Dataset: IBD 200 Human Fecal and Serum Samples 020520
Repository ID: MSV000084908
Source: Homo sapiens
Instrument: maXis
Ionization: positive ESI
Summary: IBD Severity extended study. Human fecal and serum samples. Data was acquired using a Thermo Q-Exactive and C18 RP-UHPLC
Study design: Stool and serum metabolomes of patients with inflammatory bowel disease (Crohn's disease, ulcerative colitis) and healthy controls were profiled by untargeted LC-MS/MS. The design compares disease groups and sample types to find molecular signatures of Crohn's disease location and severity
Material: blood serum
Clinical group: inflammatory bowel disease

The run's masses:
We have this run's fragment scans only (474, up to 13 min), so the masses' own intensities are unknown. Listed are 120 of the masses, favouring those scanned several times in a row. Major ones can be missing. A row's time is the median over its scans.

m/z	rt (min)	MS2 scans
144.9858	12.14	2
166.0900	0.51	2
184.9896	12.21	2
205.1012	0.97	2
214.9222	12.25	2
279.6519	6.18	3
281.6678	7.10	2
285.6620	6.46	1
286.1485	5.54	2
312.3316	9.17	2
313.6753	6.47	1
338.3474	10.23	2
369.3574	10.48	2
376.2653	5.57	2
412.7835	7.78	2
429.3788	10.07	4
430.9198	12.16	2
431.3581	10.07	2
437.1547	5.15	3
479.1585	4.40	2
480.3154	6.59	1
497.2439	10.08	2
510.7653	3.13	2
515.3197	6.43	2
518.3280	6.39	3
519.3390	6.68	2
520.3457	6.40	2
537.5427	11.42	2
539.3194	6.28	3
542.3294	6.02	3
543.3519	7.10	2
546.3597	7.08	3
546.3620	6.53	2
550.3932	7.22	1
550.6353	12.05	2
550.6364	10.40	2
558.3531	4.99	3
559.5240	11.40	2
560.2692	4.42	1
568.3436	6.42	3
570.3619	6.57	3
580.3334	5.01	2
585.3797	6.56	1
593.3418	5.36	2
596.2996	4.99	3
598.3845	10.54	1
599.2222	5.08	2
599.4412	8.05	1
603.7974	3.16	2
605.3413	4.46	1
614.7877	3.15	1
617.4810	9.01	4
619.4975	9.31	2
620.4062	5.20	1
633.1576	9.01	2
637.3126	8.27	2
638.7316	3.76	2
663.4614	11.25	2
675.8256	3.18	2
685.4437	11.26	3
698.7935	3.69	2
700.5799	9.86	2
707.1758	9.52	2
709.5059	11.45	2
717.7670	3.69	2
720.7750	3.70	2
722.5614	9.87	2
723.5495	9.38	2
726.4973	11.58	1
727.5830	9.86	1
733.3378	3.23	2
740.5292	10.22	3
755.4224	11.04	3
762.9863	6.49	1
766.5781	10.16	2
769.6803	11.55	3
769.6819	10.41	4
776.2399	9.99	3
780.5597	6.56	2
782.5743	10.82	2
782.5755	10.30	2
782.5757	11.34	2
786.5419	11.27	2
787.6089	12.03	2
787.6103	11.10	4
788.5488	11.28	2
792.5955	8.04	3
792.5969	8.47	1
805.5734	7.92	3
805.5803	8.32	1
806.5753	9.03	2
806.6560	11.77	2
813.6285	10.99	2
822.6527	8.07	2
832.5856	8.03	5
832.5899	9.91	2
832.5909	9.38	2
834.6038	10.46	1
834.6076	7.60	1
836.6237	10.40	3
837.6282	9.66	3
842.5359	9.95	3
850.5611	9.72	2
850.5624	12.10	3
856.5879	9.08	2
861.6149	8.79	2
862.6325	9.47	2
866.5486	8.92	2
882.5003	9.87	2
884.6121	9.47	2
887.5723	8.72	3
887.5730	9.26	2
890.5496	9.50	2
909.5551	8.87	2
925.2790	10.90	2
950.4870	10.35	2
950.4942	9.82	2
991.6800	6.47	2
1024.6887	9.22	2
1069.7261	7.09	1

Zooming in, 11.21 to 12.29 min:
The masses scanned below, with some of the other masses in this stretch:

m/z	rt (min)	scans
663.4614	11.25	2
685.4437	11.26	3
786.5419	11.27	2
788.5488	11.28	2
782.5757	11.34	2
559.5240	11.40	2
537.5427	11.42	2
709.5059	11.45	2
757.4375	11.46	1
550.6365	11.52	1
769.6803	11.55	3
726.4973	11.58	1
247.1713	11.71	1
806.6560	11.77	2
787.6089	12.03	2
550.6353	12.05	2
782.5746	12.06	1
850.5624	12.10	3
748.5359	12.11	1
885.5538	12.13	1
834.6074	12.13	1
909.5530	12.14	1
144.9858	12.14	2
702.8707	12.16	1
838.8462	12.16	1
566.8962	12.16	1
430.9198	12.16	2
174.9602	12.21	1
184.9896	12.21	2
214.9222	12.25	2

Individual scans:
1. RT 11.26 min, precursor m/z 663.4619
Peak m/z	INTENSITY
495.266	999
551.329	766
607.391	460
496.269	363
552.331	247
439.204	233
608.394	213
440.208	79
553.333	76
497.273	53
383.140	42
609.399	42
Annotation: Likely Tris(2,4-di-tert-butylphenyl)phosphate, CC(C)(C)c1ccc(OP(=O)(Oc2ccc(C(C)(C)C)cc2C(C)(C)C)Oc2ccc(C(C)(C)C)cc2C(C)(C)C)c(C(C)(C)C)c1 (C42H63O4P, [M+H]+). Likely class: Organic phosphoric acids and derivatives.
Peaks:
- m/z 607.391 C38H56O4P+ (C4H8 lost)
- m/z 551.329 C34H48O4P+ (C8H16 lost)
- m/z 495.266 C30H40O4P+ (C12H24 lost)
- m/z 439.204 C26H32O4P+
- m/z 383.140 C22H24O4P+
Chance of each structure for C42H63O4P [M+H]+:
- Tris(2,4-di-tert-butylphenyl)phosphate, CC(C)(C)c1ccc(OP(=O)(Oc2ccc(C(C)(C)C)cc2C(C)(C)C)Oc2ccc(C(C)(C)C)cc2C(C)(C)C)c(C(C)(C)C)c1: 0.84
- none of these: 0.16

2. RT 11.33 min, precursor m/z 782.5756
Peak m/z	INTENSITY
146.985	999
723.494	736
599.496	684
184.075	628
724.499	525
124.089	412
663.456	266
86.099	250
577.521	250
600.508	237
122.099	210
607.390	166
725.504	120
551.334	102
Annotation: Likely formula C42H82NO8P ([M+Na]+, ion C42H82NNaO8P+). A better scan would help confirm this.
Peaks:
- m/z 723.494 C39H73NaO8P+ (C3H9N lost)
- m/z 146.985 C4H4O4P+

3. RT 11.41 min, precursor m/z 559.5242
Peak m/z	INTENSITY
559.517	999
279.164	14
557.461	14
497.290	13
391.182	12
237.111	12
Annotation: The ion is C34H68N2NaO2+. This ion alone may not settle the call.

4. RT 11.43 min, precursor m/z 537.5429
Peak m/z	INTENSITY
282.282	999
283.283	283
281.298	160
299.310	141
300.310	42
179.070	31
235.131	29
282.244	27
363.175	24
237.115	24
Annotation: Tentatively N-[2-(hexadecanoylamino)ethyl]hexadecanamide, CCCCCCCCCCCCCCCC(=O)NCCNC(=O)CCCCCCCCCCCCCCC or a related isomer (C34H68N2O2, [M+H]+). Likely class: Fatty Acyls.
Peaks:
- m/z 282.282 C18H36NO+
- m/z 281.298 C18H37N2+

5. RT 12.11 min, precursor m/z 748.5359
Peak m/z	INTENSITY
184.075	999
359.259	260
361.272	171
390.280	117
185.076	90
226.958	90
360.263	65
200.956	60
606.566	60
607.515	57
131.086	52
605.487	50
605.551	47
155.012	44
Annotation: Tentative composition C43H75NO7P+. A better scan would help confirm this.
Peaks:
- m/z 606.566 C42H72NO+ (CH3O6P lost)
- m/z 605.551 C39H73O4+ (C4H2NO3P lost)
- m/z 361.272 C23H37O3+
- m/z 359.259 C23H35O3+
- m/z 131.086 C10H11+

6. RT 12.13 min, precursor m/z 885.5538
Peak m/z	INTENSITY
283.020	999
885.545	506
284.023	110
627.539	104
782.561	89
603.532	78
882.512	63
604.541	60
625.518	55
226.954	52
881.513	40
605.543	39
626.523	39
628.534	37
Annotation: Likely formula C45H83O13P ([M+Na]+, ion C45H83NaO13P+). Likely class: Glycerophospholipids. A better scan would help confirm this.
Peaks:
- m/z 885.545 C45H83NaO13P+ (precursor)
- m/z 226.954 C2H5NaO9P+

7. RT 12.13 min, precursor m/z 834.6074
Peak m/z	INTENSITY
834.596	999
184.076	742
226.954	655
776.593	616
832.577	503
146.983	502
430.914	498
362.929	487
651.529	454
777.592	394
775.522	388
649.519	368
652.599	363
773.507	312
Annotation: Tentative composition C48H85NO8P+. A better scan would help confirm this.
Peaks:
- m/z 834.596 C48H85NO8P+ (precursor)
- m/z 776.593 C46H83NO6P+ (C2H2O2 lost)
- m/z 775.522 C45H76O8P+ (C3H9N lost)
- m/z 146.983 C4H4O4P+

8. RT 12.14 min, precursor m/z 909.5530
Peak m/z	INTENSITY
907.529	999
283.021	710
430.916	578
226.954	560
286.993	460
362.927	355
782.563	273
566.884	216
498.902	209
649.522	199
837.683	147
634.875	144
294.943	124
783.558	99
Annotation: The ion is C47H83NaO13P+.

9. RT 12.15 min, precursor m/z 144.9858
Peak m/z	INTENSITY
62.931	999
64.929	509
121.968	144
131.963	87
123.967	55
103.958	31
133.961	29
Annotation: Likely inorganic or metal-containing ion.

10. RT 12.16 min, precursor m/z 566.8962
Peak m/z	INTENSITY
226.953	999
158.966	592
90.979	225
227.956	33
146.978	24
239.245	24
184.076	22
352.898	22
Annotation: Likely inorganic or metal-containing ion.

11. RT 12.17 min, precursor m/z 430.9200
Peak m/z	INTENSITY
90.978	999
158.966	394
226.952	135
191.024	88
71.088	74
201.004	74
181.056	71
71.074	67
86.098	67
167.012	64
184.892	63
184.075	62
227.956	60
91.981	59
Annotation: Likely salt cluster ion: C6H6O12Na7+.

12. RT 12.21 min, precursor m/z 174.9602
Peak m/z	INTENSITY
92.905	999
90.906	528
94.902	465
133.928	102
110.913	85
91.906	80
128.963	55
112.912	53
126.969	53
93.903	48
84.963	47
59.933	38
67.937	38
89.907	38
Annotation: Likely inorganic or metal-containing ion.

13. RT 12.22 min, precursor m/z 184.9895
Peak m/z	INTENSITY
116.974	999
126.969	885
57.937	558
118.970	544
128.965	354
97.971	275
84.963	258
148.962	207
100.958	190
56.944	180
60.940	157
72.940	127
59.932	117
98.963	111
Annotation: Likely inorganic or metal-containing ion.

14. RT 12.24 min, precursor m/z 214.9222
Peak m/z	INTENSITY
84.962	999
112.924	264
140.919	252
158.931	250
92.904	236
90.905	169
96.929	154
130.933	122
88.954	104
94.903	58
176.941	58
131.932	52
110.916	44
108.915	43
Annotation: Likely inorganic or metal-containing ion.

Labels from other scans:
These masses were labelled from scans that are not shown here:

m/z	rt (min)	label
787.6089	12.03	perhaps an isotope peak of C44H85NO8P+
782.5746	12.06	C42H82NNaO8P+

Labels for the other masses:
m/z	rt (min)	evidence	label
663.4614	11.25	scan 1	likely Tris(2,4-di-tert-butylphenyl)phosphate, C42H63O4P [M+H]+, usually a lab contaminant
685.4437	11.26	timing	probably [M+Na]+ of the molecule that gives 663.4614 (likely Tris(2,4-di-tert-butylphenyl)phosphate), usually a lab contaminant
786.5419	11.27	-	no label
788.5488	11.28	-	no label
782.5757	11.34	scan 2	probably C42H82NO8P [M+Na]+
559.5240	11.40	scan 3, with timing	probably [M+Na]+ of the molecule that gives 537.5427 (tentatively N-[2-(hexadecanoylamino)ethyl]hexadecanamide or an isomer), usually a lab contaminant
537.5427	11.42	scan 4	tentatively N-[2-(hexadecanoylamino)ethyl]hexadecanamide or an isomer, C34H68N2O2 [M+H]+, usually a lab contaminant
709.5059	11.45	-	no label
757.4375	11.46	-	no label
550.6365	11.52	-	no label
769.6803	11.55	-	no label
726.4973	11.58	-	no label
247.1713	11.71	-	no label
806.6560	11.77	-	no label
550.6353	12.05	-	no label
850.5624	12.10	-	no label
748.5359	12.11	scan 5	tentatively C43H75NO7P+
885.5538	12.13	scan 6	probably C45H83O13P [M+Na]+
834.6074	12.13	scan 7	tentatively C48H85NO8P+
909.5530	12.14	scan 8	probably C47H83NaO13P+
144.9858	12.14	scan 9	probably an inorganic or metal-containing ion
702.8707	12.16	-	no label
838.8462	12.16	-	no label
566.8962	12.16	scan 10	probably an inorganic or metal-containing ion
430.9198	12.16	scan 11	probably a salt cluster ion
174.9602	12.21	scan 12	probably an inorganic or metal-containing ion
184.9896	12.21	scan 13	probably an inorganic or metal-containing ion
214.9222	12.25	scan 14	probably an inorganic or metal-containing ion

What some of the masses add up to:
- At 11.25 min, 2 masses probably come from one molecule, likely Tris(2,4-di-tert-butylphenyl)phosphate (C42H63O4P), usually a lab contaminant: 663.4614 [M+H]+ and 685.4437 [M+Na]+.
- At 11.42 min, 2 masses probably come from one molecule, tentatively N-[2-(hexadecanoylamino)ethyl]hexadecanamide or an isomer (C34H68N2O2), usually a lab contaminant: 537.5427 [M+H]+ and 559.5240 [M+Na]+.